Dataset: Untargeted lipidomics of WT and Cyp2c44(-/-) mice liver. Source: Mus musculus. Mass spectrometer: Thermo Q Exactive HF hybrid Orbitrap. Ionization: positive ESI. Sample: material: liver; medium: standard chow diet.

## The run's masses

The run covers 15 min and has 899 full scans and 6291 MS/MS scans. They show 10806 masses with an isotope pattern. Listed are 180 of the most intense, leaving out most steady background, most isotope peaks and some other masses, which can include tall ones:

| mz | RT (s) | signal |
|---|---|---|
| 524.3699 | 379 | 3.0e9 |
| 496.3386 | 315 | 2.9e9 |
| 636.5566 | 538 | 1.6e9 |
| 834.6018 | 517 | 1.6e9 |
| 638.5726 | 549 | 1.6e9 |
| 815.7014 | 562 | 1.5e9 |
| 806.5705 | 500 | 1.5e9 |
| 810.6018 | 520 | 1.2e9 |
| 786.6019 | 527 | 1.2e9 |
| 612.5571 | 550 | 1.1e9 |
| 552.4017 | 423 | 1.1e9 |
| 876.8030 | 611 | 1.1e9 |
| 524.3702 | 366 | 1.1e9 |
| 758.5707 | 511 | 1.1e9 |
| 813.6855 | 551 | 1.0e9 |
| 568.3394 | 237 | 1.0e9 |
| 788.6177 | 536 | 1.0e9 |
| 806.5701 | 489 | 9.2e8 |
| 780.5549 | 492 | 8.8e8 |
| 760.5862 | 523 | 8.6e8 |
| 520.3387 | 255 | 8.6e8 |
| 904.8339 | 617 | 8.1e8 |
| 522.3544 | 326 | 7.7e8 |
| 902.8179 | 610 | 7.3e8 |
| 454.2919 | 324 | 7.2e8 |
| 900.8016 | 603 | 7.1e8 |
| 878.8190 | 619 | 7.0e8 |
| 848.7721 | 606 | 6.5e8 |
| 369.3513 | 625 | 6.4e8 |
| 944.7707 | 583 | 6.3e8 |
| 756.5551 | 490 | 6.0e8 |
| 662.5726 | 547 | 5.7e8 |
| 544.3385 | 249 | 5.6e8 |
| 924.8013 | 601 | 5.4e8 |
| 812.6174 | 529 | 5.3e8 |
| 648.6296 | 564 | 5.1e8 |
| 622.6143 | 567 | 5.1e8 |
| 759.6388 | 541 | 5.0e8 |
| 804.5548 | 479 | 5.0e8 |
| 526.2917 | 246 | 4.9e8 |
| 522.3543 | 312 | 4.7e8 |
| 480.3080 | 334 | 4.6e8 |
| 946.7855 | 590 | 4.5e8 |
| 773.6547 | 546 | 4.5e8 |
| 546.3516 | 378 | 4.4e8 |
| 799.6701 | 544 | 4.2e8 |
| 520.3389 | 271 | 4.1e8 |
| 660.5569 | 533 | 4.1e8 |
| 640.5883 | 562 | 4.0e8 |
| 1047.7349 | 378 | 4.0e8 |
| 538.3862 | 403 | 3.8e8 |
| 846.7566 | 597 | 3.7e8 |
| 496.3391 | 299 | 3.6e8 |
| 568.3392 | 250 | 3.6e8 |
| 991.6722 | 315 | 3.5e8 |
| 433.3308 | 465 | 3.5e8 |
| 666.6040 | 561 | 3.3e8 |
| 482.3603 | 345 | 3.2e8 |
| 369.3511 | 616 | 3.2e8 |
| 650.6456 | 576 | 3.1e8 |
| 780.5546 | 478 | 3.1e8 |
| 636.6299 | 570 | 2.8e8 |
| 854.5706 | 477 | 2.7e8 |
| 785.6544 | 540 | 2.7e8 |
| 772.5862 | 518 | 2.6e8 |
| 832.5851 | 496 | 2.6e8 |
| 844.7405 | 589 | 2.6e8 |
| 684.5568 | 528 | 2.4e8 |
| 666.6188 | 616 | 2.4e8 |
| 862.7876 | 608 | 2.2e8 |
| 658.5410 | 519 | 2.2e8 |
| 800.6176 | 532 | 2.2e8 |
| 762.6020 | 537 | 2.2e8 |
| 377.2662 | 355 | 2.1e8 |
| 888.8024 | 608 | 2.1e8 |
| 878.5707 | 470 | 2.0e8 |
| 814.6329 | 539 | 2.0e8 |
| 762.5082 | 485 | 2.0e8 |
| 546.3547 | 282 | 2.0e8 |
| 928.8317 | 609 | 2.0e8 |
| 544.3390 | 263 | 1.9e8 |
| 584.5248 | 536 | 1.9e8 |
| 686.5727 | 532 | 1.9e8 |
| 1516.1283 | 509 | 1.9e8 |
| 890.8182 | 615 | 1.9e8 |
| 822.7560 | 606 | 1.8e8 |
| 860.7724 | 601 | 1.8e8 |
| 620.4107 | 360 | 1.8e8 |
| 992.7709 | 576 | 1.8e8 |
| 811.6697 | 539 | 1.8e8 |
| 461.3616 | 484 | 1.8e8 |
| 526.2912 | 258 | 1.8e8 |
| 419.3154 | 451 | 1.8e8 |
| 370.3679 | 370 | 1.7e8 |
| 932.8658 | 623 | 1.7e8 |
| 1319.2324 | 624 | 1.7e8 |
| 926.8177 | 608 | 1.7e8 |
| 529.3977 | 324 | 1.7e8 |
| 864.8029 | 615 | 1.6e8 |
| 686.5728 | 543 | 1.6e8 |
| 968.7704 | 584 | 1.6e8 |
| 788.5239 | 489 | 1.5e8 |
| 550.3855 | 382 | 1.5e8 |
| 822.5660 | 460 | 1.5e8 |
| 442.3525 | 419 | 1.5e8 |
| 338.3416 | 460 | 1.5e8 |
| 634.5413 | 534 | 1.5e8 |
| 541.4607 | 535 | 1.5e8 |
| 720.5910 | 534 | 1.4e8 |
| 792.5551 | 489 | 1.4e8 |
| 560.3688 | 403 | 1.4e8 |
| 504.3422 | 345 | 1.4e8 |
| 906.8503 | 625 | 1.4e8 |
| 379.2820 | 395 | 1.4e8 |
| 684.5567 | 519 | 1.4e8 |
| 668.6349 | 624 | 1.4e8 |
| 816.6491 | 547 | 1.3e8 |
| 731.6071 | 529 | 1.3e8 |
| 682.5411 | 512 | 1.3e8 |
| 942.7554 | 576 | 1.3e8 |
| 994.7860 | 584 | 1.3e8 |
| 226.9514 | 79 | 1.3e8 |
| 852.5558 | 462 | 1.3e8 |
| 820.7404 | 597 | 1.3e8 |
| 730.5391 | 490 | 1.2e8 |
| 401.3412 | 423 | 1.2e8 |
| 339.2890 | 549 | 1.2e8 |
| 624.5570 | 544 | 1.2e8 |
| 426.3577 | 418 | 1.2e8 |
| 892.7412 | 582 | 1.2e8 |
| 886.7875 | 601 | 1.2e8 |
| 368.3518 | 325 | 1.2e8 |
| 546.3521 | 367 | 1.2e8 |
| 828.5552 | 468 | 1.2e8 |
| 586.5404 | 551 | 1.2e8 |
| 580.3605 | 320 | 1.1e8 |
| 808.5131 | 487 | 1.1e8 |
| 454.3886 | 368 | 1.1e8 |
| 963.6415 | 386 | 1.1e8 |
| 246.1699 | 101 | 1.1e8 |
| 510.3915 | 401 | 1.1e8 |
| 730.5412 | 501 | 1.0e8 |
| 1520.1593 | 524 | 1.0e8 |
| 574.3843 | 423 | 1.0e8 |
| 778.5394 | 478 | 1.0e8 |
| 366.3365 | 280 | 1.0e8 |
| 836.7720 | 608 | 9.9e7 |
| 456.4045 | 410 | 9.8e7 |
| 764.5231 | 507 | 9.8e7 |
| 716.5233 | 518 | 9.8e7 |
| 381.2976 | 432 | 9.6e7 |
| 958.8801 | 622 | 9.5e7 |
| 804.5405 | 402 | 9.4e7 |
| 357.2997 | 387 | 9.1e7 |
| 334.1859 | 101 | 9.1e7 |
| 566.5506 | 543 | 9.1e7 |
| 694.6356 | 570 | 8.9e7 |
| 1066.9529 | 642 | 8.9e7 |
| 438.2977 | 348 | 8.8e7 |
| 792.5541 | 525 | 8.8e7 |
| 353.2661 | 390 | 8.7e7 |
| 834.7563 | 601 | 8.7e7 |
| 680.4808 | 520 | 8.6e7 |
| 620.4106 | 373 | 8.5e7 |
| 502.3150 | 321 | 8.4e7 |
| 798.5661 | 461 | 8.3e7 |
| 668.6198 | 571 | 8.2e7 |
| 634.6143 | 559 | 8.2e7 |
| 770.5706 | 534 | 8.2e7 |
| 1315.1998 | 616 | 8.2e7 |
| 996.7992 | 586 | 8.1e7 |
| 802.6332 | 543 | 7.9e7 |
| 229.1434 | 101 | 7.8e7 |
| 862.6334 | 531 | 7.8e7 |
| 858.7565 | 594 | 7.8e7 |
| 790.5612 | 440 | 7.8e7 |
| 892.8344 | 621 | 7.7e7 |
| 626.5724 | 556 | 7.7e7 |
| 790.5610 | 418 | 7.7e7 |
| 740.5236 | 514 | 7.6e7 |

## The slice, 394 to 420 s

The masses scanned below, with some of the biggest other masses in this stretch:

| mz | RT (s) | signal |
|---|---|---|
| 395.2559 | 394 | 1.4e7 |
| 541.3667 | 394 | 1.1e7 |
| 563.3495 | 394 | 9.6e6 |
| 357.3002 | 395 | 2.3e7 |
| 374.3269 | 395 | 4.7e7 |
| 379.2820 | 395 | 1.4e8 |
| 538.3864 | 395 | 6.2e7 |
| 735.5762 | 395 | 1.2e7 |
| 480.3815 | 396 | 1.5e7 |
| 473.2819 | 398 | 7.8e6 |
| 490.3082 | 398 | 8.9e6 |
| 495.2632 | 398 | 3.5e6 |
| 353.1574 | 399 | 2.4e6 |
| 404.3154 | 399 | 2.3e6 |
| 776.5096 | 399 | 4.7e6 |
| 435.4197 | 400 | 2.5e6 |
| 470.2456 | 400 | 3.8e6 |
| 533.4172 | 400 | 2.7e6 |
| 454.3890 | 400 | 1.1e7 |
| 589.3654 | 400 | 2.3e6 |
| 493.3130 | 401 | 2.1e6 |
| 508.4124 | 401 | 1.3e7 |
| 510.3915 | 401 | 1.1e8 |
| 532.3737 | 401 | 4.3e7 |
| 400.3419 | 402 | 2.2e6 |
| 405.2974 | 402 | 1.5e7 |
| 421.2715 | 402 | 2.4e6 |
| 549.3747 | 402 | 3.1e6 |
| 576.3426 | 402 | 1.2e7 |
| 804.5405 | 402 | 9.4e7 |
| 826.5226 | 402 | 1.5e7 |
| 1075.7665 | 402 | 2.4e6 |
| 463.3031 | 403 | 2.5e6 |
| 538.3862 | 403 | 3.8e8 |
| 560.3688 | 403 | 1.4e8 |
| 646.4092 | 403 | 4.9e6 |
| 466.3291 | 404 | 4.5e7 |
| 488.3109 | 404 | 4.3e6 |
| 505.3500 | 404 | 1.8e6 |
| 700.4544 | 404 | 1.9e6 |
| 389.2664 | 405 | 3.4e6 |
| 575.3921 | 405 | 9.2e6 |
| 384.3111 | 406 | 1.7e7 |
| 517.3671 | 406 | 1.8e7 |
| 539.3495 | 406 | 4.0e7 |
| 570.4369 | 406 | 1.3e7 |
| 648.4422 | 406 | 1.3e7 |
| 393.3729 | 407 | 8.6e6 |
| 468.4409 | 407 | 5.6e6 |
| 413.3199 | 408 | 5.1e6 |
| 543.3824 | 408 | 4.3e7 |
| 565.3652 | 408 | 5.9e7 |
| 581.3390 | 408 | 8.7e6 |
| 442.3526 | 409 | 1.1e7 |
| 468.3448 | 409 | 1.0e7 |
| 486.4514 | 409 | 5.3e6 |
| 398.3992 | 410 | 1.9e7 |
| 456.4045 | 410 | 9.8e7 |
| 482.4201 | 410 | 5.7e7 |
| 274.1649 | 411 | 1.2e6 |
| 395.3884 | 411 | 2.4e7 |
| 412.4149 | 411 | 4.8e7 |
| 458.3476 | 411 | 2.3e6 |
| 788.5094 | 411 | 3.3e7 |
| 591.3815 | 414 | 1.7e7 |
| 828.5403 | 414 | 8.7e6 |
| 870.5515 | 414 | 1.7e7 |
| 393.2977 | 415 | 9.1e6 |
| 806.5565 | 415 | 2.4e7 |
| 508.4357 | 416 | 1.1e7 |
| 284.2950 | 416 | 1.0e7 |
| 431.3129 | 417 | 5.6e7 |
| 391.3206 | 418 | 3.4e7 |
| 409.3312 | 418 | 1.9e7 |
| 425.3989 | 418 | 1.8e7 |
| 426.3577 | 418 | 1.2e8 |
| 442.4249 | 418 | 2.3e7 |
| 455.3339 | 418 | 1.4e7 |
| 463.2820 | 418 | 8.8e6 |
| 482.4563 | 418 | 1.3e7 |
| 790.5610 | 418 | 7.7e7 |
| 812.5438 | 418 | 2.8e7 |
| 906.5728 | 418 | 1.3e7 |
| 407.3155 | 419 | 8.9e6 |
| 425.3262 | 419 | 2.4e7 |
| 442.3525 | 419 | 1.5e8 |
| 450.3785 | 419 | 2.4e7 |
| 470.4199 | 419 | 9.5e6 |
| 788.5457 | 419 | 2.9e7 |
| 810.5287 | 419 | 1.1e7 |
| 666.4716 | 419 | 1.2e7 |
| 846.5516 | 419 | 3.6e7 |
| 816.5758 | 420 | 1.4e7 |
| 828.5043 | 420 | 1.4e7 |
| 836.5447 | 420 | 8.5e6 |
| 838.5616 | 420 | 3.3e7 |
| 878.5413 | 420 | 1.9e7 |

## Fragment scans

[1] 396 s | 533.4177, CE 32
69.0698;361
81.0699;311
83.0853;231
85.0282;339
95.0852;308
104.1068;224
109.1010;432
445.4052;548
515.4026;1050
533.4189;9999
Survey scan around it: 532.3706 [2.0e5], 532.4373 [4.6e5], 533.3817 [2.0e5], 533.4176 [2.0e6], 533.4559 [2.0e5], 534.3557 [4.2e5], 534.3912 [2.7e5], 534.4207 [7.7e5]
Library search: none. No formula scored well. By mass alone: 109.1010 C8H13+, 104.1068 C5H14NO+, 95.0852 C7H11+, 85.0282 C4H5O2+, 83.0853 C6H11+, 81.0699 C6H9+, 69.0698 C5H9+.

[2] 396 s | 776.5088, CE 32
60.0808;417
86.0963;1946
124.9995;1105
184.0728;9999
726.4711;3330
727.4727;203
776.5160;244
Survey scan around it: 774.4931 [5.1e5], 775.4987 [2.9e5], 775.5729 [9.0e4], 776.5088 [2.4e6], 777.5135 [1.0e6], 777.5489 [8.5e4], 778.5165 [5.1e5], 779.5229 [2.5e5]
Ion formula probably C40H75NO11P+. Class: Glycerophospholipids.
Peaks: 60.0808 = C3H10N+ | 86.0963 = C5H12N+ | 124.9995 = C2H6O4P+ | 184.0728 = C5H15NO4P+ | 726.4711 = C39H69NO9P+
Possible structures for C40H74NO11P [M+H]+ (probability): 0.07 CCCCCCCCCCCCCC(=O)OCC(COP(=O)([O-])OCC[N+](C)(C)C)OC(=O)CC=CCC1C(O)CC(O)C1C=CC(O)CCCCC | 0.05 CCCCCCCCCCCCCC(=O)OC(COC(=O)CC=CCC1C(O)CC(O)C1C=CC(O)CCCCC)COP(=O)([O-])OCC[N+](C)(C)C | 0.88 other

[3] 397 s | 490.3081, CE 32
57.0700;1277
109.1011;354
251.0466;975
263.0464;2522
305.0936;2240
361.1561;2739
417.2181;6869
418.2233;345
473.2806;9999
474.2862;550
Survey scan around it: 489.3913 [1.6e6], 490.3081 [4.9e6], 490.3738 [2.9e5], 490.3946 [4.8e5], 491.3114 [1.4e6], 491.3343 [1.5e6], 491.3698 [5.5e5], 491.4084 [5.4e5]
Ion formula probably C28H45NO4P+.
Peaks: 57.0700 = C4H9+ | 251.0466 = C12H12O4P+ | 263.0464 = C13H12O4P+ | 305.0936 = C16H18O4P+ | 361.1561 = C20H26O4P+ | 417.2181 = C24H34O4P+ (loss of C4H11N) | 473.2806 = C28H42O4P+ (loss of NH3)
Possible structures for C28H41O4P [M+NH4]+ (probability): 0.41 CC(C)(C)c1cc2c(c(C(C)(C)C)c1)OP(=O)(O)Oc1c-2cc(C(C)(C)C)cc1C(C)(C)C | 0.59 other

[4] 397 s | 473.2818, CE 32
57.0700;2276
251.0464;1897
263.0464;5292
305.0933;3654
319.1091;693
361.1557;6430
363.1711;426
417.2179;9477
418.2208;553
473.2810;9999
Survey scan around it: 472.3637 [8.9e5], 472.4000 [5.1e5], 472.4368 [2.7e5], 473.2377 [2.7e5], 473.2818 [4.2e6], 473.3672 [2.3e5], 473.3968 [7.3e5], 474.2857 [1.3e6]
Comes out with scan 3, and the two masses fit one molecule, C28H41O4P, as [M+NH4]+ there and [M+H]+ here. The ion is then C28H42O4P+.
Peaks: 57.0700 = C4H9+ | 251.0464 = C12H12O4P+ | 263.0464 = C13H12O4P+ | 305.0933 = C16H18O4P+ | 319.1091 = C17H20O4P+ | 361.1557 = C20H26O4P+ | 363.1711 = C20H28O4P+ | 417.2179 = C24H34O4P+ (loss of C4H8) | 473.2810 = C28H42O4P+ (precursor)
Possible structures for C28H41O4P [M+H]+ (probability): 0.19 CC(C)(C)c1cc2c(c(C(C)(C)C)c1)OP(=O)(O)Oc1c-2cc(C(C)(C)C)cc1C(C)(C)C | 0.03 CC(C)c1cc(C(C)(C)C)cc2c1OP(=O)(O)Oc1c(cc(C(C)(C)C)cc1C(C)(C)C)C2 (in silico) | 0.78 other

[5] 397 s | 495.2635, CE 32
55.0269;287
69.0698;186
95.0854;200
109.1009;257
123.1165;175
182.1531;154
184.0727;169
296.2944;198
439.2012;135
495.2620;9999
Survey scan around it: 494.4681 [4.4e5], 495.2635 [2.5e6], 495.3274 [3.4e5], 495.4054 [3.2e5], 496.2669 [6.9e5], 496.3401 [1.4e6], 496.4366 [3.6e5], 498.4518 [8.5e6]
Elutes with scan 4, and the two masses fit one molecule, C28H41O4P, as [M+H]+ there and [M+Na]+ here. Going by this scan only: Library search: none. No formula scored well. Neutral losses: C4H8 to 439.2012. By mass alone: 109.1009 C8H13+, 95.0854 C7H11+, 69.0698 C5H9+.

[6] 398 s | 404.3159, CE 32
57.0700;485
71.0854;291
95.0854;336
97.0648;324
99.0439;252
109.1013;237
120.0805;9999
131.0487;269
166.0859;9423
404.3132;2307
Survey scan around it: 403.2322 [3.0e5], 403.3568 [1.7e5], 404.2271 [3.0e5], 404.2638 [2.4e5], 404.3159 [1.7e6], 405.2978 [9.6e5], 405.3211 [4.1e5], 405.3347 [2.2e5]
Likely Phe-C16:0, CCCCCCCCCCCCCCCC(=O)NC(Cc1ccccc1)C(=O)O or a close isomer (C25H41NO3, [M+H]+). Class: Carboxylic acids and derivatives.
Peaks: 57.0700 = C4H9+ | 120.0805 = C8H10N+ | 166.0859 = C9H12NO2+ | 404.3132 = C25H42NO3+ (precursor)

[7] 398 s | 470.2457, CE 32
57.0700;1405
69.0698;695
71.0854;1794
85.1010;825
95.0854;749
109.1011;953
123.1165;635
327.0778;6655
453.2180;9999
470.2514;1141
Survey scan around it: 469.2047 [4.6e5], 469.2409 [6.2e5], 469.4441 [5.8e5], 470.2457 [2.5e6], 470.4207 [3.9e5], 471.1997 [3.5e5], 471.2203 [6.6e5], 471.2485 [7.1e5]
Ion C27H37NO4P+, likely [M+NH4]+ of C27H33O4P; structure open.
Peaks: 57.0700 = C4H9+ | 69.0698 = C5H9+ | 71.0854 = C5H11+ | 85.1010 = C6H13+ | 95.0854 = C7H11+ | 109.1011 = C8H13+ | 327.0778 = C18H16O4P+ | 453.2180 = C27H34O4P+ (loss of NH3)

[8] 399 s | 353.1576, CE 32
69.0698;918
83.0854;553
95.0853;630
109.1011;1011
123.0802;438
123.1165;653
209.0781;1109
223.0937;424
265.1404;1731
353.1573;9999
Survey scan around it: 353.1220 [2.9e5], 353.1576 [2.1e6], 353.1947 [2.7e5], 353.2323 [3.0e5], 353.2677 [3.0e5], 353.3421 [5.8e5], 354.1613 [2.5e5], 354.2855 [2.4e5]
Ion C16H26NaO7+, likely [M+Na]+ of C16H26O7; structure open. The spectrum may be mixed.
Peaks: 69.0698 = C5H9+ | 83.0854 = C6H11+ | 95.0853 = C7H11+ | 109.1011 = C8H13+ | 209.0781 = C9H14NaO4+ | 223.0937 = C10H16NaO4+ | 265.1404 = C13H22NaO4+ (loss of C3H4O3) | 353.1573 = C16H26NaO7+ (precursor)

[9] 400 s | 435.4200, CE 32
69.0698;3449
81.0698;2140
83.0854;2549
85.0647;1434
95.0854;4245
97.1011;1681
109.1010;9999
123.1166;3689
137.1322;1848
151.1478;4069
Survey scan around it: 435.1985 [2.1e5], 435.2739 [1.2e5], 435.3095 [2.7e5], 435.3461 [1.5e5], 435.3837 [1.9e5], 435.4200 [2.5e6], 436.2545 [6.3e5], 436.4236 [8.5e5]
Ion C29H55O2+, likely [M+H]+ of C29H54O2; structure open.
Peaks: 69.0698 = C5H9+ | 81.0698 = C6H9+ | 83.0854 = C6H11+ | 85.0647 = C5H9O+ | 95.0854 = C7H11+ | 97.1011 = C7H13+ | 109.1010 = C8H13+ | 137.1322 = C10H17+ | 151.1478 = C11H19+

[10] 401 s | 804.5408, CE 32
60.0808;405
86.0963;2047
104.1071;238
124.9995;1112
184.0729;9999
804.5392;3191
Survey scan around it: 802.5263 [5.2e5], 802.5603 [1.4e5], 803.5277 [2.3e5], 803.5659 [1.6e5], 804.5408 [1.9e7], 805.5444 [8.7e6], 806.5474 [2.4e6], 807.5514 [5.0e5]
Ion formula probably C42H79NO11P+. Class: Glycerophospholipids. Another ion of the same compound would help confirm this.
Peaks: 60.0808 = C3H10N+ | 86.0963 = C5H12N+ | 124.9995 = C2H6O4P+ | 184.0729 = C5H15NO4P+ | 804.5392 = C42H79NO11P+ (precursor)

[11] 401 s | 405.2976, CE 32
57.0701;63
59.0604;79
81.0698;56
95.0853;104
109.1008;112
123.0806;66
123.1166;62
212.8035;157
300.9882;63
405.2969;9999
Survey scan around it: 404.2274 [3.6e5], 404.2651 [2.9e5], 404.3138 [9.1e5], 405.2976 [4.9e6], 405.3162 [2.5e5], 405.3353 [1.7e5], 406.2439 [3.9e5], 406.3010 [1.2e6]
Ion formula probably C23H42NaO4+. Another ion of the same compound would help confirm this.
Peaks: 57.0701 = C4H9+ | 81.0698 = C6H9+ | 95.0853 = C7H11+ | 109.1008 = C8H13+ | 405.2969 = C23H42NaO4+ (precursor)

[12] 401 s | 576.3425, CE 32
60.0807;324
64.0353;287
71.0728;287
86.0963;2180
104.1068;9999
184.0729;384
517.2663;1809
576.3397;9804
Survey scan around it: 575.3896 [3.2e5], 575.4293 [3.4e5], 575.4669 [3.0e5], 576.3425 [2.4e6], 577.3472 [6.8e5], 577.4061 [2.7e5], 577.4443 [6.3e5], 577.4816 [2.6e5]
A weak lead: LPC 19:0, C27H56NO7P, [M+K]+. Another ion of the same compound would help confirm this.
Peaks: 86.0963 = C5H12N+ | 104.1068 = C5H14NO+ | 517.2663 = C24H47KO7P+ (loss of C3H9N) | 576.3397 = C27H56KNO7P+ (precursor)

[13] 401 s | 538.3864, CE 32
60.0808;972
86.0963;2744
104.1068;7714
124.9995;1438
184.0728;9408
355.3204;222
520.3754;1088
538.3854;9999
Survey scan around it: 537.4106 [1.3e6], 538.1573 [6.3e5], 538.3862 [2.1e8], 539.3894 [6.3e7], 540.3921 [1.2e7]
Comes out with scan 12, and together they fit one molecule, C27H56NO7P, as [M+K]+ there and [M+H]+ here. lysophosphatidylcholine; LPC 19:0; C27H56NO7P; [M+H]+.
Peaks: 60.0808 = C3H10N+ | 86.0963 = C5H12N+ | 104.1068 = C5H14NO+ | 124.9995 = C2H6O4P+ | 184.0728 = C5H15NO4P+ | 520.3754 = C27H55NO6P+ (loss of H2O) | 538.3854 = C27H57NO7P+ (precursor)

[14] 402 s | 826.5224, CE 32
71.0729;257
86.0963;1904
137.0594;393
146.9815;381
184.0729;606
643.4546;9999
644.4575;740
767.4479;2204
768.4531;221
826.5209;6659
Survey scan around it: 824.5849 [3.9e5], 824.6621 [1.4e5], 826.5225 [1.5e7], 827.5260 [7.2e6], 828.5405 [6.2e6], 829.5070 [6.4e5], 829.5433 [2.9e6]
Ion C42H78NNaO11P+, likely [M+Na]+ of C42H78NO11P; structure open. Class: Glycerophospholipids.
Peaks: 86.0963 = C5H12N+ | 767.4479 = C39H69NaO11P+ (loss of C3H9N) | 826.5209 = C42H78NNaO11P+ (precursor)
Possible structures for C42H78NO11P [M+Na]+ (probability): 0.15 CCCCCCCCCCCCCCCC(=O)OCC(COP(=O)([O-])OCC[N+](C)(C)C)OC(=O)CC=CCC1C(O)CC(O)C1C=CC(O)CCCCC | 0.05 CCCCCCCCCCCCCCCC(=O)OC(COC(=O)CC=CCC1C(O)CC(O)C1C=CC(O)CCCCC)COP(=O)([O-])OCC[N+](C)(C)C | 0.80 other

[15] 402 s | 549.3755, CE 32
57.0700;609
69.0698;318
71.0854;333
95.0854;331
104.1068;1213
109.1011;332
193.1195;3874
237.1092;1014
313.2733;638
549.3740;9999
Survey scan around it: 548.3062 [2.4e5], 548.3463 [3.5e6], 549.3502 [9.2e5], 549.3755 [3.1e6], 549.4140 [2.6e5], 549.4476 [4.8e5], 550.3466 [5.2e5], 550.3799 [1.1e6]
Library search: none. No formula scored well. By mass alone: 109.1011 C8H13+, 104.1068 C5H14NO+, 95.0854 C7H11+, 71.0854 C5H11+, 69.0698 C5H9+, 57.0700 C4H9+.

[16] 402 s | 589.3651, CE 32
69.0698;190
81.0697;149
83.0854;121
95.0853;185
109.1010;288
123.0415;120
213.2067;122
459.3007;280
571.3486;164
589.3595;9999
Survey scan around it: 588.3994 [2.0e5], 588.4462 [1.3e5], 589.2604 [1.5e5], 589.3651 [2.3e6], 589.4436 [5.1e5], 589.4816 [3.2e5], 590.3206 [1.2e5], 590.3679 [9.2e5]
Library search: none. No formula scored well. By mass alone: 109.1010 C8H13+, 95.0853 C7H11+, 83.0854 C6H11+, 81.0697 C6H9+, 69.0698 C5H9+.

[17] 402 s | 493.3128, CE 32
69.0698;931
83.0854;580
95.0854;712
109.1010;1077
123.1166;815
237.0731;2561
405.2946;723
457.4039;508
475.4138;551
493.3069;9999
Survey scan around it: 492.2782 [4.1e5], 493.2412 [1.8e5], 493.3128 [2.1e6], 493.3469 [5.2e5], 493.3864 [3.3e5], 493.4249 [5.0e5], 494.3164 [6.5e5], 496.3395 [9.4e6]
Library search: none. Candidate ion formulas, none certain: C26H46NaO7+ 0.11. By mass alone: 109.1010 C8H13+, 95.0854 C7H11+, 83.0854 C6H11+, 69.0698 C5H9+.

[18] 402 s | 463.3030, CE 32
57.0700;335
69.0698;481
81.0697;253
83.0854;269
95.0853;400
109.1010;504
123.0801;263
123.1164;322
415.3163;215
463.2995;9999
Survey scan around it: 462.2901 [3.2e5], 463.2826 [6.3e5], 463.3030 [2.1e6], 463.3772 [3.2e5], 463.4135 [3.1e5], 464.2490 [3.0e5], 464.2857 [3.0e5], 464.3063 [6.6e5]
Ion formula probably C25H44NaO6+.
Peaks: 57.0700 = C4H9+ | 69.0698 = C5H9+ | 81.0697 = C6H9+ | 83.0854 = C6H11+ | 95.0853 = C7H11+ | 109.1010 = C8H13+ | 463.2995 = C25H44NaO6+ (precursor)

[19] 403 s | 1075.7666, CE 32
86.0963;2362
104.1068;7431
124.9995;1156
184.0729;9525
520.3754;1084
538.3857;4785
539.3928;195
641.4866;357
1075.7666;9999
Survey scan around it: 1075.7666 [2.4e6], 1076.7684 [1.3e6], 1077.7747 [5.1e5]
Comes out with scan 13, and together they fit one molecule, C27H56NO7P, as [M+H]+ there and [2M+H]+ here. A weak lead: LPC 19:0, C27H56NO7P, [2M+H]+. Another ion of the same compound would help confirm this.
Peaks: 86.0963 = C5H12N+ | 104.1068 = C5H14NO+ | 124.9995 = C2H6O4P+ | 184.0729 = C5H15NO4P+ | 1075.7666 = C54H113N2O14P2+ (precursor)

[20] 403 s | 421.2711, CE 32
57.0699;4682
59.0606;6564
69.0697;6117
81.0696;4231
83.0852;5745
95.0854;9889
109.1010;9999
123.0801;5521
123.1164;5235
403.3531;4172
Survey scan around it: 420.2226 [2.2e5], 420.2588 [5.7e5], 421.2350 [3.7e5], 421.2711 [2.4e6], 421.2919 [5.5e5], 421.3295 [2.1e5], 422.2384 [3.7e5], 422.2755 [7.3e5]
Ion formula probably C23H42KO4+. Another ion of the same compound would help confirm this.
Peaks: 57.0699 = C4H9+ | 69.0697 = C5H9+ | 81.0696 = C6H9+ | 83.0852 = C6H11+ | 95.0854 = C7H11+ | 109.1010 = C8H13+

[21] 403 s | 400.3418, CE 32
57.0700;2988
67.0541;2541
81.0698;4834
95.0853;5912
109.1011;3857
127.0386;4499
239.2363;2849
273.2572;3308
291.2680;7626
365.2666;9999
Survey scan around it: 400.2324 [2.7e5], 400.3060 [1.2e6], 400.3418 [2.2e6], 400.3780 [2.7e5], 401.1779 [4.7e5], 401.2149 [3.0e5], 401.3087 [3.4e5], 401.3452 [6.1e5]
Ion formula probably C23H46NO4+.
Peaks: 57.0700 = C4H9+ | 67.0541 = C5H7+ | 81.0698 = C6H9+ | 95.0853 = C7H11+ | 109.1011 = C8H13+ | 127.0386 = C6H7O3+ | 239.2363 = C16H31O+ | 273.2572 = C20H33+ | 291.2680 = C20H35O+

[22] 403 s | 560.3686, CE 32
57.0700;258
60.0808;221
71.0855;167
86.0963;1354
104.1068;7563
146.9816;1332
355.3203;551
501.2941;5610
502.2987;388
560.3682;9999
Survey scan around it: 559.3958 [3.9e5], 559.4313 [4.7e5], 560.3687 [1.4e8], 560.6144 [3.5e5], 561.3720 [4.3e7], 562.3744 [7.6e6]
Comes out with scan 13, and together they fit one molecule, C27H56NO7P, as [M+H]+ there and [M+Na]+ here. A weak lead: LPC 19:0, C27H56NO7P, [M+Na]+.
Peaks: 86.0963 = C5H12N+ | 104.1068 = C5H14NO+ | 146.9816 = C2H5NaO4P+ | 355.3203 = C22H43O3+ | 501.2941 = C24H47NaO7P+ (loss of C3H9N) | 560.3682 = C27H56NNaO7P+ (precursor)

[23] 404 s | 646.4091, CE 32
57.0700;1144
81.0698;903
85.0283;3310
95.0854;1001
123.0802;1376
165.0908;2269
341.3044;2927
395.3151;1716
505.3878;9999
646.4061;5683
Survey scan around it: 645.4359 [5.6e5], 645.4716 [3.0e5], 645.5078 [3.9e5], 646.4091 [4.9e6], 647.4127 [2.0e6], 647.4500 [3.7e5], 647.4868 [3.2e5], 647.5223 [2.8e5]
Ion formula probably C33H61NO9P+.
Peaks: 57.0700 = C4H9+ | 81.0698 = C6H9+ | 85.0283 = C4H5O2+ | 95.0854 = C7H11+ | 165.0908 = C10H13O2+ | 341.3044 = C21H41O3+ | 395.3151 = C24H43O4+ | 505.3878 = C31H53O5+ | 646.4061 = C33H61NO9P+ (precursor)

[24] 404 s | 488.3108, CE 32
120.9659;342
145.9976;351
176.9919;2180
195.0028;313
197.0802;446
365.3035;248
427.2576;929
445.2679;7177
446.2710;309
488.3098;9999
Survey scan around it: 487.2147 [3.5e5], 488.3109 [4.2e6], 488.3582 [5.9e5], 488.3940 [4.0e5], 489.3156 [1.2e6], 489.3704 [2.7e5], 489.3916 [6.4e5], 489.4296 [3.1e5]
Probably LPE O-18:1, C23H48NO6P, as [M+Na]+.
Peaks: 145.9976 = C2H6NNaO3P+ | 176.9919 = C3H7NaO5P+ | 195.0028 = C3H9NaO6P+ | 427.2576 = C21H41NaO5P+ (loss of C2H7NO) | 445.2679 = C21H43NaO6P+ (loss of C2H5N) | 488.3098 = C23H48NNaO6P+ (precursor)

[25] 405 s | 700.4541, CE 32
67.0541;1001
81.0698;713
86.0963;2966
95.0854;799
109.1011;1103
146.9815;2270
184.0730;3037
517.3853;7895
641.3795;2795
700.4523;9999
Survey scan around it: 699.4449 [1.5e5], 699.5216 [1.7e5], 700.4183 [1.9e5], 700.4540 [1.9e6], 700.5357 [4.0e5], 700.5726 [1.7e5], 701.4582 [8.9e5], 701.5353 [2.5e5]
Probably PC 27:1;O, C35H68NO9P, as [M+Na]+.
Peaks: 67.0541 = C5H7+ | 81.0698 = C6H9+ | 86.0963 = C5H12N+ | 95.0854 = C7H11+ | 109.1011 = C8H13+ | 146.9815 = C2H5NaO4P+ | 641.3795 = C32H59NaO9P+ (loss of C3H9N) | 700.4523 = C35H68NNaO9P+ (precursor)

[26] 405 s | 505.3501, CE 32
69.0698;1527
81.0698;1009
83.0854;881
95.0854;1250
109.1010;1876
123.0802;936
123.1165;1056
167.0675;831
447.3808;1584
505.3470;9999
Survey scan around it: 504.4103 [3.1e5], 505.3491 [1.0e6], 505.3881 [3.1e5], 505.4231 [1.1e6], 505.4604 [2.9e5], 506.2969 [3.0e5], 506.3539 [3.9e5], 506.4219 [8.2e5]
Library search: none. No formula scored well. By mass alone: 109.1010 C8H13+, 95.0854 C7H11+, 83.0854 C6H11+, 81.0698 C6H9+, 69.0698 C5H9+. The spectrum may be mixed.

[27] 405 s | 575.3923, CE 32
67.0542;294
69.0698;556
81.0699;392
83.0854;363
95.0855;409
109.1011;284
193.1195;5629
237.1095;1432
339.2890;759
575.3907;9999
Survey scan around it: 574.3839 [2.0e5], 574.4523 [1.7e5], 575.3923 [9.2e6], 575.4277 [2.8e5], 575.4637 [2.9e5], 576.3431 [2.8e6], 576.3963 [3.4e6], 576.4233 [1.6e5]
Ion formula probably C32H56NaO7+.
Peaks: 67.0542 = C5H7+ | 69.0698 = C5H9+ | 81.0699 = C6H9+ | 83.0854 = C6H11+ | 95.0855 = C7H11+ | 109.1011 = C8H13+ | 193.1195 = C10H18NaO2+ | 237.1095 = C11H18NaO4+ | 339.2890 = C21H39O3+ | 575.3907 = C32H56NaO7+ (precursor)

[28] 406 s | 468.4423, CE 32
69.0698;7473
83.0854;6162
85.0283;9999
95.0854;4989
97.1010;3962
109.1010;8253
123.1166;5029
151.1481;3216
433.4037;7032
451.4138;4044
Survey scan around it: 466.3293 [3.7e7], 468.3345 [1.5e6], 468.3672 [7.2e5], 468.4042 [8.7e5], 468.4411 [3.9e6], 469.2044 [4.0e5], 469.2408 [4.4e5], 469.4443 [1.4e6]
Ion formula C29H58NO3+; adduct and structure open. This scan alone may not settle the call.
Peaks: 69.0698 = C5H9+ | 83.0854 = C6H11+ | 85.0283 = C4H5O2+ | 95.0854 = C7H11+ | 97.1010 = C7H13+ | 109.1010 = C8H13+ | 151.1481 = C11H19+ | 433.4037 = C29H53O2+ (loss of H2O + NH3) | 451.4138 = C29H55O3+ (loss of NH3)

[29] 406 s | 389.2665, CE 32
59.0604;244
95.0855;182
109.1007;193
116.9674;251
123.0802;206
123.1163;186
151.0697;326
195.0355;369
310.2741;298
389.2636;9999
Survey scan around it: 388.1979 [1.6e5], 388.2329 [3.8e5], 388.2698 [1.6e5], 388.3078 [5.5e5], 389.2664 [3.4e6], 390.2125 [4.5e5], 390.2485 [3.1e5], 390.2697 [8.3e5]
Ion C22H38NaO4+, likely [M+Na]+ of C22H38O4; structure open. Another ion of the same compound would help confirm this.
Peaks: 95.0855 = C7H11+ | 109.1007 = C8H13+ | 389.2636 = C22H38NaO4+ (precursor)

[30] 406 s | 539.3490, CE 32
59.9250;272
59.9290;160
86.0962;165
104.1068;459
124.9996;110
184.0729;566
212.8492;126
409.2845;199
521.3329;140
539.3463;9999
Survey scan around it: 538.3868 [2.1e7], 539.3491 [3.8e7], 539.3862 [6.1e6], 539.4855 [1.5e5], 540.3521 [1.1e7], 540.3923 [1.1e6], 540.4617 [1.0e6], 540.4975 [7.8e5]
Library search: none. No formula scored well. By mass alone: 104.1068 C5H14NO+, 86.0962 C5H12N+.

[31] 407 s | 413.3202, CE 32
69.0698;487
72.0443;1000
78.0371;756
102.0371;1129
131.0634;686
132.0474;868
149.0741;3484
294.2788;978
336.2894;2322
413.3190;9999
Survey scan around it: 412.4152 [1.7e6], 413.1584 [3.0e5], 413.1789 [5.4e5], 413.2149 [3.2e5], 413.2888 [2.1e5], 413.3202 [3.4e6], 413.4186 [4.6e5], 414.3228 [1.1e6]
Ion C23H45N2O2S+, likely [M+H]+ of C23H44N2O2S; structure open.
Peaks: 69.0698 = C5H9+ | 72.0443 = C3H6NO+ | 78.0371 = C2H8NS+ | 102.0371 = C4H8NS+ | 131.0634 = C5H11N2S+ | 132.0474 = C5H10NOS+ | 149.0741 = C5H13N2OS+ | 294.2788 = C19H36NO+ | 336.2894 = C21H38NO2+ (loss of C2H7NS) | 413.3190 = C23H45N2O2S+ (precursor)
Possible structures for C23H44N2O2S [M+H]+ (probability): 0.18 CCCCCCCCC=CCCCCCCCC(=O)NCCC(=O)NCCS (in silico) | 0.82 other

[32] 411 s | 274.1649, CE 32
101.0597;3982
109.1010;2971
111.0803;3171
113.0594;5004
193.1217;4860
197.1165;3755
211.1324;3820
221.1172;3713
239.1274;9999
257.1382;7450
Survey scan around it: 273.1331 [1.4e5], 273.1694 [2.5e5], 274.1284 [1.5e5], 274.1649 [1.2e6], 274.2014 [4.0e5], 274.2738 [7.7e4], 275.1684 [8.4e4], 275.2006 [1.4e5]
Ion formula C13H24NO5+; adduct and structure open.
Peaks: 101.0597 = C5H9O2+ | 109.1010 = C8H13+ | 111.0803 = C7H11O+ | 113.0594 = C6H9O2+ | 193.1217 = C12H17O2+ | 197.1165 = C11H17O3+ (loss of C2H7NO2) | 211.1324 = C12H19O3+ (loss of CH5NO2) | 221.1172 = C13H17O3+ (loss of 2 H2O + NH3) | 239.1274 = C13H19O4+ (loss of H2O + NH3) | 257.1382 = C13H21O5+ (loss of NH3)

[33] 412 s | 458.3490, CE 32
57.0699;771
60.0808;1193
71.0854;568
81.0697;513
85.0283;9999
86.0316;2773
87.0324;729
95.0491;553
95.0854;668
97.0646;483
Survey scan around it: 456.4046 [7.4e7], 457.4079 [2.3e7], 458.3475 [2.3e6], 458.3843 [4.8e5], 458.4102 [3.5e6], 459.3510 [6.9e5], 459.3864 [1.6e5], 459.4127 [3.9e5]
A weak lead: CAR 18:1;O2, C25H47NO6, [M+H]+. The spectrum may be mixed.
Peaks: 57.0699 = C4H9+ | 60.0808 = C3H10N+ | 71.0854 = C5H11+ | 81.0697 = C6H9+ | 85.0283 = C4H5O2+ | 95.0491 = C6H7O+ | 95.0854 = C7H11+ | 97.0646 = C6H9O+

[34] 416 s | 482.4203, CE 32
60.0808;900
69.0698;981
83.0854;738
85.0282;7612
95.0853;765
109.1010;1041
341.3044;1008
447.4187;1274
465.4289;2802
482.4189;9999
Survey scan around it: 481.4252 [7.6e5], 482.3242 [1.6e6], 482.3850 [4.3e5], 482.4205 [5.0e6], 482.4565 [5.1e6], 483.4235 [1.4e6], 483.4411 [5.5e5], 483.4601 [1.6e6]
Ion formula C29H56NO4+; adduct and structure open. Class: Fatty Acyls.
Peaks: 60.0808 = C3H10N+ | 69.0698 = C5H9+ | 83.0854 = C6H11+ | 85.0282 = C4H5O2+ | 95.0853 = C7H11+ | 109.1010 = C8H13+ | 341.3044 = C21H41O3+ | 482.4189 = C29H56NO4+ (precursor)

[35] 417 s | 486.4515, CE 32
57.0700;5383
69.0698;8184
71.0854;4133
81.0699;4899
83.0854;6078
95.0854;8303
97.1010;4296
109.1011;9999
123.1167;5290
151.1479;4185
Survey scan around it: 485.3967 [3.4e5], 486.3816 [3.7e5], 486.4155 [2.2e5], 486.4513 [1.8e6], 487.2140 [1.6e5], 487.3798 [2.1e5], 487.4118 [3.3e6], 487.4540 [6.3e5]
Ion formula probably C29H60NO4+. Another ion of the same compound would help confirm this.
Peaks: 57.0700 = C4H9+ | 69.0698 = C5H9+ | 71.0854 = C5H11+ | 81.0699 = C6H9+ | 83.0854 = C6H11+ | 95.0854 = C7H11+ | 97.1010 = C7H13+ | 109.1011 = C8H13+ | 151.1479 = C11H19+

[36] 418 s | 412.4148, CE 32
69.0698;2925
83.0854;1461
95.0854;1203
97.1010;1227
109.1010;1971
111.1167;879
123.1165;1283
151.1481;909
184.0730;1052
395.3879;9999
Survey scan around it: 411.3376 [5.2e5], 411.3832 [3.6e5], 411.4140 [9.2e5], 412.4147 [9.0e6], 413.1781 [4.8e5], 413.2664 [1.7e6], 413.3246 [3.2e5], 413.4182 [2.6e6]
Ion C26H54NO2+, likely [M+NH4]+ of C26H50O2; structure open.
Peaks: 69.0698 = C5H9+ | 83.0854 = C6H11+ | 95.0854 = C7H11+ | 97.1010 = C7H13+ | 109.1010 = C8H13+ | 111.1167 = C8H15+ | 151.1481 = C11H19+ | 395.3879 = C26H51O2+ (loss of NH3)

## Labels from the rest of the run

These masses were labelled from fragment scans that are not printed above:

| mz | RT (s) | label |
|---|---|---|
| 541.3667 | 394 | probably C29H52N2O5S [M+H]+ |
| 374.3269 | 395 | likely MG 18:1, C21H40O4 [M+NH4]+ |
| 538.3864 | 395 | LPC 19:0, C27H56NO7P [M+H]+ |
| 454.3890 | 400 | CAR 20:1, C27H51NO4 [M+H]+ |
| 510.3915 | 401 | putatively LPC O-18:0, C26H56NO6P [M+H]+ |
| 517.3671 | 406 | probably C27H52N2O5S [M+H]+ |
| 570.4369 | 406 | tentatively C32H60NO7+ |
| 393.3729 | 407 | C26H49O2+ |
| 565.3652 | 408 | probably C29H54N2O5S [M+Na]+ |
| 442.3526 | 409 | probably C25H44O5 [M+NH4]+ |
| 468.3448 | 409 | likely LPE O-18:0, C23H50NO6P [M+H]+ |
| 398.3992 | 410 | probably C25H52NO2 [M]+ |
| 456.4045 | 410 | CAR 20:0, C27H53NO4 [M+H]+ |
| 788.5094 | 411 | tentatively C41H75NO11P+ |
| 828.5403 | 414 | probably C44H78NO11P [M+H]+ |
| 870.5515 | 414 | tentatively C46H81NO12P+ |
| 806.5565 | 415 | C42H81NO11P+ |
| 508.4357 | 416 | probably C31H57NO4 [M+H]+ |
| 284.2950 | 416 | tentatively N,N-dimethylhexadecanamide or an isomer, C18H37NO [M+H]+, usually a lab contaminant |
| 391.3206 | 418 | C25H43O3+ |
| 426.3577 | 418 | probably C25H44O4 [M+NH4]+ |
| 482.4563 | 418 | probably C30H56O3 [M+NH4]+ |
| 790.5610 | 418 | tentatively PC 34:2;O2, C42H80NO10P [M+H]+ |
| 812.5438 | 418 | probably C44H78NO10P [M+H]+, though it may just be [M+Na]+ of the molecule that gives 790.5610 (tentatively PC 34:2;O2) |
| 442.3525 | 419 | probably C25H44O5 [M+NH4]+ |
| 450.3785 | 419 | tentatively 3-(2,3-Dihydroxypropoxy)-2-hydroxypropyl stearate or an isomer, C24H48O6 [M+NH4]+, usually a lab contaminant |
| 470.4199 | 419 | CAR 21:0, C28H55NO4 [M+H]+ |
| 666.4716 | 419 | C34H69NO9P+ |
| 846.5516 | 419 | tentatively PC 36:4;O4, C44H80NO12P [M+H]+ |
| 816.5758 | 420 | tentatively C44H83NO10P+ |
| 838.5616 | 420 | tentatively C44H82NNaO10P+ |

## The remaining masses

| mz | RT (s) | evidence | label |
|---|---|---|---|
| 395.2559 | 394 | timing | probably [M+K]+ of the molecule that gives 374.3269 (likely MG 18:1) |
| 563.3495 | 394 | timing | probably [M+Na]+ of the molecule that gives 541.3667 (C29H52N2O5S) |
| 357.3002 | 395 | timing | probably [M+H]+ of the molecule that gives 374.3269 (likely MG 18:1) |
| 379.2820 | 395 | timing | probably [M+Na]+ of the molecule that gives 374.3269 (likely MG 18:1) |
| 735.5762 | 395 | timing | probably [2M+Na]+ of the molecule that gives 374.3269 (likely MG 18:1) |
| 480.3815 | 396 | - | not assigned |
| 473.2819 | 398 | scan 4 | probably C28H41O4P [M+H]+ |
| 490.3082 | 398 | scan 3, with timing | probably [M+NH4]+ of the molecule that gives 473.2819 (C28H41O4P) |
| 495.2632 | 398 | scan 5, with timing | probably [M+Na]+ of the molecule that gives 473.2819 (C28H41O4P) |
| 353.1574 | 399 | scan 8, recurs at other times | probably C16H26O7 [M+Na]+ (the spectrum may be mixed) (perhaps background, or a peak's tail) |
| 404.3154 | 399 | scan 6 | likely Phe-C16:0 or an isomer, C25H41NO3 [M+H]+ |
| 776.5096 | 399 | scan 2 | tentatively C40H75NO11P+ |
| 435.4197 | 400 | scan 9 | probably C29H54O2 [M+H]+ |
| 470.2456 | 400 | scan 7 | probably C27H33O4P [M+NH4]+ |
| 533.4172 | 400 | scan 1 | not assigned |
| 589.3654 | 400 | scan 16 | not assigned |
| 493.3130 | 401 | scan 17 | not assigned |
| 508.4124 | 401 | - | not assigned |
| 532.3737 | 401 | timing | probably [M+Na]+ of the molecule that gives 510.3915 (putatively LPC O-18:0) |
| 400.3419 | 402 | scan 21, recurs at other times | tentatively C23H46NO4+ (perhaps background, or a peak's tail) |
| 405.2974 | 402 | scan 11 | tentatively C23H42NaO4+ |
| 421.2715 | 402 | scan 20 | tentatively C23H42KO4+ |
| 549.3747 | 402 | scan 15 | not assigned |
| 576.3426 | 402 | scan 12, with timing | probably [M+K]+ of the molecule that gives 538.3862 (LPC 19:0) |
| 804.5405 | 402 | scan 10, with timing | probably [M+H]+ of the molecule that gives 826.5226 (C42H78NO11P) |
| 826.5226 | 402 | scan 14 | probably C42H78NO11P [M+Na]+ |
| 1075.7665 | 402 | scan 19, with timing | probably [2M+H]+ of the molecule that gives 538.3862 (LPC 19:0) |
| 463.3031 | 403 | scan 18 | tentatively C25H44NaO6+ |
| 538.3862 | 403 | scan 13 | LPC 19:0, C27H56NO7P [M+H]+ |
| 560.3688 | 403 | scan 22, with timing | probably [M+Na]+ of the molecule that gives 538.3862 (LPC 19:0) |
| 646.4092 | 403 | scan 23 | tentatively C33H61NO9P+ |
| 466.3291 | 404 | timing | probably [M+H]+ of the molecule that gives 488.3109 (likely LPE O-18:1) |
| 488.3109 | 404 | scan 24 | likely LPE O-18:1, C23H48NO6P [M+Na]+ |
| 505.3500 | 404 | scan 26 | not assigned |
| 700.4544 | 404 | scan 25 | likely PC 27:1;O, C35H68NO9P [M+Na]+ |
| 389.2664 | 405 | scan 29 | probably C22H38O4 [M+Na]+ |
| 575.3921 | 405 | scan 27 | tentatively C32H56NaO7+ |
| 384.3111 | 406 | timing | probably [M+NH4]+ of the molecule that gives 389.2664 (C22H38O4) |
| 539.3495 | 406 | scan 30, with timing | probably [M+Na]+ of the molecule that gives 517.3671 (C27H52N2O5S) |
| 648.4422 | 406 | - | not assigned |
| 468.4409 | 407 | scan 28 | probably C29H58NO3+ |
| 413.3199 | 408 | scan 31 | probably C23H44N2O2S [M+H]+ |
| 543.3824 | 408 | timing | probably [M+H]+ of the molecule that gives 565.3652 (C29H54N2O5S) |
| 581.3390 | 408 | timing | probably [M+K]+ of the molecule that gives 565.3652 (C29H54N2O5S) |
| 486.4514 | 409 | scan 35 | tentatively C29H60NO4+ |
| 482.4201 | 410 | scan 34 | C29H56NO4+ |
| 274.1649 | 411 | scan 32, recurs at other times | C13H24NO5+ (perhaps background, or a peak's tail) |
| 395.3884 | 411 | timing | probably [M+H]+ of the molecule that gives 412.4149 (C26H50O2) |
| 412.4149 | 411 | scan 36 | probably C26H50O2 [M+NH4]+ |
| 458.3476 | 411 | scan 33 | tentatively CAR 18:1;O2, C25H47NO6 [M+H]+ (the spectrum may be mixed) |
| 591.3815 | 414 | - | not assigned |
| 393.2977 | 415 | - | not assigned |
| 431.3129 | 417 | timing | probably [M+Na]+ of the molecule that gives 426.3577 (C25H44O4) |
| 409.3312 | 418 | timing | probably [M+H]+ of the molecule that gives 426.3577 (C25H44O4) |
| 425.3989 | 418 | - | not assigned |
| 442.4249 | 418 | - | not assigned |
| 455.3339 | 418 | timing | probably [M+Na]+ of the molecule that gives 450.3785 (C24H48O6), usually a lab contaminant |
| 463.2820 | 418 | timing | probably [M+K]+ of the molecule that gives 442.3525 (C25H44O5) |
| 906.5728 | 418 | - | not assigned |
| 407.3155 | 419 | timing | probably [M+H-H2O]+ of the molecule that gives 442.3525 (C25H44O5) |
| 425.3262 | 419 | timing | probably [M+H]+ of the molecule that gives 442.3525 (C25H44O5) |
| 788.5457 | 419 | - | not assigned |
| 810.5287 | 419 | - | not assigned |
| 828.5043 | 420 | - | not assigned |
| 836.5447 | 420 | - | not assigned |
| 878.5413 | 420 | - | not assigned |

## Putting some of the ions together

- At 394 s, 2 masses probably come from one molecule, C29H52N2O5S: 541.3667 [M+H]+ and 563.3495 [M+Na]+.
- At 395 s, 5 masses probably come from one molecule, likely MG 18:1 (C21H40O4): 374.3269 [M+NH4]+, 357.3002 [M+H]+, 379.2820 [M+Na]+, 395.2559 [M+K]+ and 735.5762 [2M+Na]+.
- At 398 s, 3 masses probably come from one molecule, C28H41O4P: 473.2819 [M+H]+, 495.2632 [M+Na]+ and 490.3082 [M+NH4]+.
- At 401 s, 2 masses probably come from one molecule, putatively LPC O-18:0 (C26H56NO6P): 510.3915 [M+H]+ and 532.3737 [M+Na]+.
- At 402 s, 2 masses probably come from one molecule, C42H78NO11P: 826.5226 [M+Na]+ and 804.5405 [M+H]+.
- At 403 s, 4 masses probably come from one molecule, LPC 19:0 (C27H56NO7P): 538.3862 [M+H]+, 560.3688 [M+Na]+, 576.3426 [M+K]+ and 1075.7665 [2M+H]+.
- At 404 s, 2 masses probably come from one molecule, likely LPE O-18:1 (C23H48NO6P): 488.3109 [M+Na]+ and 466.3291 [M+H]+.
- At 405 s, 2 masses probably come from one molecule, C22H38O4: 389.2664 [M+Na]+ and 384.3111 [M+NH4]+.
- At 406 s, 2 masses probably come from one molecule, C27H52N2O5S: 517.3671 [M+H]+ and 539.3495 [M+Na]+.
- At 408 s, 3 masses probably come from one molecule, C29H54N2O5S: 565.3652 [M+Na]+, 543.3824 [M+H]+ and 581.3390 [M+K]+.
- At 411 s, 2 masses probably come from one molecule, C26H50O2: 412.4149 [M+NH4]+ and 395.3884 [M+H]+.
- At 418 s, 3 masses probably come from one molecule, C25H44O4: 426.3577 [M+NH4]+, 409.3312 [M+H]+ and 431.3129 [M+Na]+.
- At 419 s, 2 masses probably come from one molecule, tentatively 3-(2,3-Dihydroxypropoxy)-2-hydroxypropyl stearate or an isomer (C24H48O6), usually a lab contaminant: 450.3785 [M+NH4]+ and 455.3339 [M+Na]+.
- At 419 s, 4 masses probably come from one molecule, C25H44O5: 442.3525 [M+NH4]+, 425.3262 [M+H]+, 463.2820 [M+K]+ and 407.3155 [M+H-H2O]+.